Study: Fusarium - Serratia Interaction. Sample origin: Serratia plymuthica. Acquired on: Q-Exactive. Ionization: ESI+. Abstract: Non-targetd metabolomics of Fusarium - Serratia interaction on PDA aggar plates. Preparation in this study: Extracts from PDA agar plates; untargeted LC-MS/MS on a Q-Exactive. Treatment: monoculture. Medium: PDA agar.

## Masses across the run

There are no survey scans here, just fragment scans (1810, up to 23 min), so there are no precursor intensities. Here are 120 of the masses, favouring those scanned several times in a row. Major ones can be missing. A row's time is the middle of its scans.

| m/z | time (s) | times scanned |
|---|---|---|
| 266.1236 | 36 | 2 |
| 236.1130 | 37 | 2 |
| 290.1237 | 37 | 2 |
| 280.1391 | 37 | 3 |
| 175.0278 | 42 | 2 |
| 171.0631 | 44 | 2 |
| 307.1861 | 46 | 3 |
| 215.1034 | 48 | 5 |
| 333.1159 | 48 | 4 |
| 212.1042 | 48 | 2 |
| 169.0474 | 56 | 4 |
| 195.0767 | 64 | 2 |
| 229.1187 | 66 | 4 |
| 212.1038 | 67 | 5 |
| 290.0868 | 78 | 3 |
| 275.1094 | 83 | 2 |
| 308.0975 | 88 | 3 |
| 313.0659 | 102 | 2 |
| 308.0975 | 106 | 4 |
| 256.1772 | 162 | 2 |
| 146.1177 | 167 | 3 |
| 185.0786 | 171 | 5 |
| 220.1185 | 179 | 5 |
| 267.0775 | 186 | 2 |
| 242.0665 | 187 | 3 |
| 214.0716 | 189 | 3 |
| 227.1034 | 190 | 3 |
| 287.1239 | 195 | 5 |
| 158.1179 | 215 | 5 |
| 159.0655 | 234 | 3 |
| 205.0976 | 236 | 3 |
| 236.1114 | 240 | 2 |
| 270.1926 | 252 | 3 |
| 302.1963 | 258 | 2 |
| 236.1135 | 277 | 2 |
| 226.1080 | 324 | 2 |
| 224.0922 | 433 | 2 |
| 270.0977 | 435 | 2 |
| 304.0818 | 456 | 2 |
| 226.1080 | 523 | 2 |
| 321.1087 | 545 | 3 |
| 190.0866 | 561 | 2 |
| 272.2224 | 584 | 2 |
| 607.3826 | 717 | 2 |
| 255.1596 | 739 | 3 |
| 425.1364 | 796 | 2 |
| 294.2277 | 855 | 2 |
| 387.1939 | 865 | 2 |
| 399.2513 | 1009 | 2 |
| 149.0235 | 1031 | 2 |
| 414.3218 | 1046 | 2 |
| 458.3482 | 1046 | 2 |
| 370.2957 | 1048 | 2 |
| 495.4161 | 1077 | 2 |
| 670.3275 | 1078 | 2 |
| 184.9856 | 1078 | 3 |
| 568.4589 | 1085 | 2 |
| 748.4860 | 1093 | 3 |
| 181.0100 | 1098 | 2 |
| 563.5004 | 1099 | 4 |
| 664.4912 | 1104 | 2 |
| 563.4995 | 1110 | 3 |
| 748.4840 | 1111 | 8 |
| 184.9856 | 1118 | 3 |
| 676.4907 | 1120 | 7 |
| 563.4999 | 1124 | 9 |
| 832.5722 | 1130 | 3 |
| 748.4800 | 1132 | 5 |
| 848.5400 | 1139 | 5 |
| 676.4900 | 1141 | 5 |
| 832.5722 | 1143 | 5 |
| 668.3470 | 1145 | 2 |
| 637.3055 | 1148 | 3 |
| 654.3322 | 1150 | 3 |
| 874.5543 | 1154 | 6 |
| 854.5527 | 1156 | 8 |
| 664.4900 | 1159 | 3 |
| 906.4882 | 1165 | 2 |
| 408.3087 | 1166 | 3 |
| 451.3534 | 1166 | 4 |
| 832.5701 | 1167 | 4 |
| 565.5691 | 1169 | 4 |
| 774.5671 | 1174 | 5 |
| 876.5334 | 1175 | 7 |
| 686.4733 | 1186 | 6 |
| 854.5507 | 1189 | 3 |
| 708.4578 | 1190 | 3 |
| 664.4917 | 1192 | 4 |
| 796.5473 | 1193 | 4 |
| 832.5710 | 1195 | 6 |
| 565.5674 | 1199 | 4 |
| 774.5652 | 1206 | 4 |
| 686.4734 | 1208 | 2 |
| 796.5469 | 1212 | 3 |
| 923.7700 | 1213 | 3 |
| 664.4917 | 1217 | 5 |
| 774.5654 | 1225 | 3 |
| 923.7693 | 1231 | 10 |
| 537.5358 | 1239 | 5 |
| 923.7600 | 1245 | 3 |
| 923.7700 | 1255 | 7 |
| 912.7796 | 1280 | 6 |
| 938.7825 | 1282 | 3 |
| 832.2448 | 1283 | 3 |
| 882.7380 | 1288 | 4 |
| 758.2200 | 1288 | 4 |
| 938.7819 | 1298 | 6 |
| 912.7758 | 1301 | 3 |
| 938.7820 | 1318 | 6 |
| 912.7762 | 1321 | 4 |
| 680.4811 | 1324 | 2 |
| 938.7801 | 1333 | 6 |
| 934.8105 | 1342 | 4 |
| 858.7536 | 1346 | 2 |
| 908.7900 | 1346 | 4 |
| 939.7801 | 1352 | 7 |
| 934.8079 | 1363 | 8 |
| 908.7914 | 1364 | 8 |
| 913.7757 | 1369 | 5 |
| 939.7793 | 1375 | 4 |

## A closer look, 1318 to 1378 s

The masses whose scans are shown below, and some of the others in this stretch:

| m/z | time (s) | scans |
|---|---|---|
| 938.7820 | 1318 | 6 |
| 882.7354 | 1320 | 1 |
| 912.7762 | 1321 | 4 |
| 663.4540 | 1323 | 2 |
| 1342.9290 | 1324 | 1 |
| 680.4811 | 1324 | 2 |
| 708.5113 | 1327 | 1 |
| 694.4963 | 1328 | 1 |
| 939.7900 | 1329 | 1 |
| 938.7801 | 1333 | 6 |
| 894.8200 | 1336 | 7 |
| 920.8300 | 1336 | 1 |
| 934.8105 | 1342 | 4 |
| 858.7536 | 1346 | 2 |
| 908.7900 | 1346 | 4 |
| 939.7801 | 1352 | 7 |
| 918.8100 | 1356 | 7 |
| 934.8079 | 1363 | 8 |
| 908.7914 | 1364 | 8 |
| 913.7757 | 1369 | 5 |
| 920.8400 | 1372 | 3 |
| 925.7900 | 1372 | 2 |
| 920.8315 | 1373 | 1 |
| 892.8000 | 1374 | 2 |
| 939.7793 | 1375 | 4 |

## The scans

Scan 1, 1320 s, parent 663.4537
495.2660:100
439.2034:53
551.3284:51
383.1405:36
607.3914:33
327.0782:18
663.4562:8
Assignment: Putatively Tris(2,4-di-tert-butylphenyl)phosphate (C42H63O4P, [M+H]+): CC(C)(C)c1ccc(OP(=O)(Oc2ccc(C(C)(C)C)cc2C(C)(C)C)Oc2ccc(C(C)(C)C)cc2C(C)(C)C)c(C(C)(C)C)c1. (Organic acids and derivatives > Organic phosphoric acids and derivatives).
Assigned peaks:
  663.4562 C42H64O4P+ (precursor)
  607.3914 C38H56O4P+ (C4H8 lost)
  551.3284 C34H48O4P+ (C8H16 lost)
  495.2660 C30H40O4P+ (C12H24 lost)
  439.2034 C26H32O4P+
  383.1405 C22H24O4P+

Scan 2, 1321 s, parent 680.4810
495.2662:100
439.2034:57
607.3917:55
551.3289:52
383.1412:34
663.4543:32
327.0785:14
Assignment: Appears at about the same time as scan 1, and the two masses fit one molecule, C42H63O4P, as [M+H]+ there and [M+NH4]+ here. [M+NH4]+ of C42H63O4P, probably Tris(2,4-di-tert-butylphenyl)phosphate, CC(C)(C)c1ccc(OP(=O)(Oc2ccc(C(C)(C)C)cc2C(C)(C)C)Oc2ccc(C(C)(C)C)cc2C(C)(C)C)c(C(C)(C)C)c1. (p = 0.84). Likely class: Organic phosphoric acids and derivatives.
Chance of each structure for C42H63O4P [M+NH4]+:
  Tris(2,4-di-tert-butylphenyl)phosphate, CC(C)(C)c1ccc(OP(=O)(Oc2ccc(C(C)(C)C)cc2C(C)(C)C)Oc2ccc(C(C)(C)C)cc2C(C)(C)C)c(C(C)(C)C)c1: 84%
  other: 16%
Assigned peaks:
  663.4543 C42H64O4P+ (NH3 lost)
  607.3917 C38H56O4P+ (C4H11N lost)
  551.3289 C34H48O4P+ (C8H19N lost)
  495.2662 C30H40O4P+ (C12H27N lost)
  439.2034 C26H32O4P+
  383.1412 C22H24O4P+
  327.0785 C18H16O4P+

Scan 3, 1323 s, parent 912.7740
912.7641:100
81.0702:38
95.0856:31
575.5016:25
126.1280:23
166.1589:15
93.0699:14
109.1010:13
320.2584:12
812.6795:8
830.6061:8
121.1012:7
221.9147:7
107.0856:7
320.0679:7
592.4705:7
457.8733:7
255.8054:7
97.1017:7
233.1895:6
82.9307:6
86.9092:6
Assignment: Small ions: 166.1589 C11H20N+, 126.1280 C8H16N+, 121.1012 C9H13+, 109.1010 C8H13+, 107.0856 C8H11+, 97.1017 C7H13+, 95.0856 C7H11+, 93.0699 C7H9+, 81.0702 C6H9+.

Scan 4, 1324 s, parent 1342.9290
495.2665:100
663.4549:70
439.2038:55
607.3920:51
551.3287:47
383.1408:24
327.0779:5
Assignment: Comes out with scan 1, and together they fit one molecule, C42H63O4P, as [M+H]+ there and [2M+NH4]+ here. That would make the ion C84H130NO8P2+.

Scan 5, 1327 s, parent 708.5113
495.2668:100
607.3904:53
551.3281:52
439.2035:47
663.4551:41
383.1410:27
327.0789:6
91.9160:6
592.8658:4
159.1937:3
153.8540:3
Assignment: Losses from the precursor: C2H7N to 663.4551. Candidate ion formulas, none certain: C44H71NO4P+, score 0.11.

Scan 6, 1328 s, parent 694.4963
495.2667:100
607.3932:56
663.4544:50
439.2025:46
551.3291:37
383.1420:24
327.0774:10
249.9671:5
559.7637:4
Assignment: Losses from the precursor: CH5N to 663.4544. Candidate ion formulas, none certain: C43H69NO4P+, score 0.11.

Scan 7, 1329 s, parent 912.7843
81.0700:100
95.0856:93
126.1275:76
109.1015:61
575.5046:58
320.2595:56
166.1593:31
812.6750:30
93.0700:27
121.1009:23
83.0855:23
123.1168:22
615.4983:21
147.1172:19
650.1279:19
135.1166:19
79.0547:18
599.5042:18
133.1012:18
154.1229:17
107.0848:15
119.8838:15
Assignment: Small ions: 166.1593 C11H20N+, 154.1229 C9H16NO+, 147.1172 C11H15+, 135.1166 C10H15+, 133.1012 C10H13+, 126.1275 C8H16N+, 123.1168 C9H15+, 121.1009 C9H13+, 109.1015 C8H13+, 107.0848 C8H11+, 95.0856 C7H11+, 93.0700 C7H9+, 83.0855 C6H11+, 81.0700 C6H9+, 79.0547 C6H7+.

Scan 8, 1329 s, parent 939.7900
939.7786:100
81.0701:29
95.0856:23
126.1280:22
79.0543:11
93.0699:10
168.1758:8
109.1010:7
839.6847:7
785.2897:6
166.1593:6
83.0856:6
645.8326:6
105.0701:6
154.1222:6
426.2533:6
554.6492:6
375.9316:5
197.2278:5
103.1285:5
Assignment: Small ions: 166.1593 C11H20N+, 126.1280 C8H16N+, 109.1010 C8H13+, 105.0701 C8H9+, 95.0856 C7H11+, 93.0699 C7H9+, 83.0856 C6H11+, 81.0701 C6H9+, 79.0543 C6H7+.

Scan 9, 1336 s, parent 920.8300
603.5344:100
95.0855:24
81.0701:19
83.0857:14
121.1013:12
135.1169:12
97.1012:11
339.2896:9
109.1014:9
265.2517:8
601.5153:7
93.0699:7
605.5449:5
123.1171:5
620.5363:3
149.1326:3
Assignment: Likely formula C57H106O7 ([M+NH4]+, ion C57H110NO7+). (p = 0.80).
Assigned peaks:
  603.5344 C39H71O4+
  339.2896 C21H39O3+
  265.2517 C18H33O+
  135.1169 C10H15+
  123.1171 C9H15+
  121.1013 C9H13+
  109.1014 C8H13+
  97.1012 C7H13+
  95.0855 C7H11+
  93.0699 C7H9+
  83.0857 C6H11+
  81.0701 C6H9+

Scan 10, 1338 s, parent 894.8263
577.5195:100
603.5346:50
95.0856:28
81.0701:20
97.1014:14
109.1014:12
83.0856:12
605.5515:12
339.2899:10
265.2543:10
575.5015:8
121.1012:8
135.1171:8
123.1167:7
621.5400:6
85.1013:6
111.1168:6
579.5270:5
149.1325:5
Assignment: Small ions: 135.1171 C10H15+, 123.1167 C9H15+, 121.1012 C9H13+, 111.1168 C8H15+, 109.1014 C8H13+, 97.1014 C7H13+, 95.0856 C7H11+, 85.1013 C6H13+, 83.0856 C6H11+, 81.0701 C6H9+.

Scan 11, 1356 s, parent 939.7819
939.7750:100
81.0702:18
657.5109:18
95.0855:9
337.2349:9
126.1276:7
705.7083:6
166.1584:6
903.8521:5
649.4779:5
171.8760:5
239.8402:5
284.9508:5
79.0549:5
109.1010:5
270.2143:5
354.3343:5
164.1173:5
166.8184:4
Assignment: Small ions: 166.1584 C11H20N+, 126.1276 C8H16N+, 109.1010 C8H13+, 95.0855 C7H11+, 81.0702 C6H9+, 79.0549 C6H7+.

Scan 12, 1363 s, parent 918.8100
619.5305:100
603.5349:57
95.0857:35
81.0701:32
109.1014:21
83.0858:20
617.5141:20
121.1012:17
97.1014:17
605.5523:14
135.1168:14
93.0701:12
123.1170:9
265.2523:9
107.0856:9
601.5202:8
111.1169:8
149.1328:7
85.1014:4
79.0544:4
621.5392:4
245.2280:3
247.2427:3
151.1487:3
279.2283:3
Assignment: Best ion formula, uncertain: C57H108NO7+.
Assigned peaks:
  619.5305 C39H71O5+
  617.5141 C39H69O5+
  605.5523 C39H73O4+
  603.5349 C39H71O4+
  601.5202 C39H69O4+
  265.2523 C18H33O+
  149.1328 C11H17+
  135.1168 C10H15+
  123.1170 C9H15+
  121.1012 C9H13+
  111.1169 C8H15+
  109.1014 C8H13+
  107.0856 C8H11+
  97.1014 C7H13+
  95.0857 C7H11+
  93.0701 C7H9+
  85.1014 C6H13+
  83.0858 C6H11+
  81.0701 C6H9+

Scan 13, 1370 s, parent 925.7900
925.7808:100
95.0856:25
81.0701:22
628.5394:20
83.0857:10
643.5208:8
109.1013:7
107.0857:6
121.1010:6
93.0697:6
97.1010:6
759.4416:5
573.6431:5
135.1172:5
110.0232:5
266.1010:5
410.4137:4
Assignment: Best ion formula, uncertain: C57H106NaO7+.
Assigned peaks:
  925.7808 C57H106NaO7+ (precursor)
  135.1172 C10H15+
  121.1010 C9H13+
  109.1013 C8H13+
  107.0857 C8H11+
  97.1010 C7H13+
  95.0856 C7H11+
  93.0697 C7H9+
  83.0857 C6H11+
  81.0701 C6H9+

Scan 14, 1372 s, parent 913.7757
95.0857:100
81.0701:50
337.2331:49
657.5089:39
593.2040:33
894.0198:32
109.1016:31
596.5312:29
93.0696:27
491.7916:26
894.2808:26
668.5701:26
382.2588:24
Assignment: Small ions: 109.1016 C8H13+, 95.0857 C7H11+, 93.0696 C7H9+, 81.0701 C6H9+.

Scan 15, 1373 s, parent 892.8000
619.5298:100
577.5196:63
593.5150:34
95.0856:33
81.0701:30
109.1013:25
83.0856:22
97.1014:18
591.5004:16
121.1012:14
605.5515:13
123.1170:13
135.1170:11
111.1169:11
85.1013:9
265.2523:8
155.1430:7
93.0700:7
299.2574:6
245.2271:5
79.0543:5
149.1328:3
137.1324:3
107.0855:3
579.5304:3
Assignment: Best ion formula, uncertain: C55H106NO7+.
Assigned peaks:
  619.5298 C39H71O5+
  605.5515 C39H73O4+
  593.5150 C37H69O5+
  591.5004 C37H67O5+
  577.5196 C37H69O4+
  299.2574 C18H35O3+
  265.2523 C18H33O+
  245.2271 C18H29+
  155.1430 C10H19O+
  135.1170 C10H15+
  123.1170 C9H15+
  121.1012 C9H13+
  111.1169 C8H15+
  109.1013 C8H13+
  97.1014 C7H13+
  95.0856 C7H11+
  93.0700 C7H9+
  85.1013 C6H13+
  83.0856 C6H11+
  81.0701 C6H9+
  79.0543 C6H7+

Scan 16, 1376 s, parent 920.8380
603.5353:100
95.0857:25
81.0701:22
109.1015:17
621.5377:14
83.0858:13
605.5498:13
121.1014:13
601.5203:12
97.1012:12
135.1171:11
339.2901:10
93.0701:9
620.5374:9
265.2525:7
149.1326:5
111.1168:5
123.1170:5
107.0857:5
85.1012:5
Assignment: Small ions: 149.1326 C11H17+, 135.1171 C10H15+, 121.1014 C9H13+, 109.1015 C8H13+, 97.1012 C7H13+, 95.0857 C7H11+, 93.0701 C7H9+, 83.0858 C6H11+, 81.0701 C6H9+.

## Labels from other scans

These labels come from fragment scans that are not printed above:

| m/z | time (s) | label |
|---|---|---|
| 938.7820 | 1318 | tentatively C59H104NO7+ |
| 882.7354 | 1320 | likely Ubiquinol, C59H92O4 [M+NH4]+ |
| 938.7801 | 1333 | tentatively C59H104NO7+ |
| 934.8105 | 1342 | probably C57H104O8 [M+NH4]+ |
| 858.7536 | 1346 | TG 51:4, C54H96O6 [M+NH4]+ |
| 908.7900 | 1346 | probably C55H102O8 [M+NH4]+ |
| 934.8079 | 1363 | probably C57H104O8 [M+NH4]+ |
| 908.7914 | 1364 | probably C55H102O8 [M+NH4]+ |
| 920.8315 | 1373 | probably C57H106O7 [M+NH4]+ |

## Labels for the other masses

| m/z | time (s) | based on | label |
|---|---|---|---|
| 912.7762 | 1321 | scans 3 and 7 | unknown |
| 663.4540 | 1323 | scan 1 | putatively Tris(2,4-di-tert-butylphenyl)phosphate, C42H63O4P [M+H]+, usually a lab contaminant |
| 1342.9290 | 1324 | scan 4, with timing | probably [2M+NH4]+ of the molecule that gives 663.4540 (putatively Tris(2,4-di-tert-butylphenyl)phosphate), usually a lab contaminant |
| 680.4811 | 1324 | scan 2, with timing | probably [M+NH4]+ of the molecule that gives 663.4540 (putatively Tris(2,4-di-tert-butylphenyl)phosphate), usually a lab contaminant |
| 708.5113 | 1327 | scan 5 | unknown |
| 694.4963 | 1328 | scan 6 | unknown |
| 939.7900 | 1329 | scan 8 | unknown |
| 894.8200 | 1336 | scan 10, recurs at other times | unknown (perhaps background, or a peak's tail) |
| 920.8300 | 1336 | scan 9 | probably C57H106O7 [M+NH4]+ |
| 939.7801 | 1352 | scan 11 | unknown |
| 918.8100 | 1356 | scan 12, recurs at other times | tentatively C57H108NO7+ (perhaps background, or a peak's tail) |
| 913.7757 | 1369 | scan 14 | unknown |
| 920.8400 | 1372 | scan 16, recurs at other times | unknown (perhaps background, or a peak's tail) |
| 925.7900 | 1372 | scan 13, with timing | probably [M+Na]+ of the molecule that gives 920.8315 (C57H106O7) |
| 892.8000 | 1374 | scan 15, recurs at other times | tentatively C55H106NO7+ (perhaps background, or a peak's tail) |
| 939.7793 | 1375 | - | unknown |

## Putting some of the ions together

- At 1323 s, 3 masses probably come from one molecule, putatively Tris(2,4-di-tert-butylphenyl)phosphate (C42H63O4P), usually a lab contaminant: 663.4540 [M+H]+, 680.4811 [M+NH4]+ and 1342.9290 [2M+NH4]+.
- At 1373 s, 2 masses probably come from one molecule, C57H106O7: 920.8315 [M+NH4]+ and 925.7900 [M+Na]+.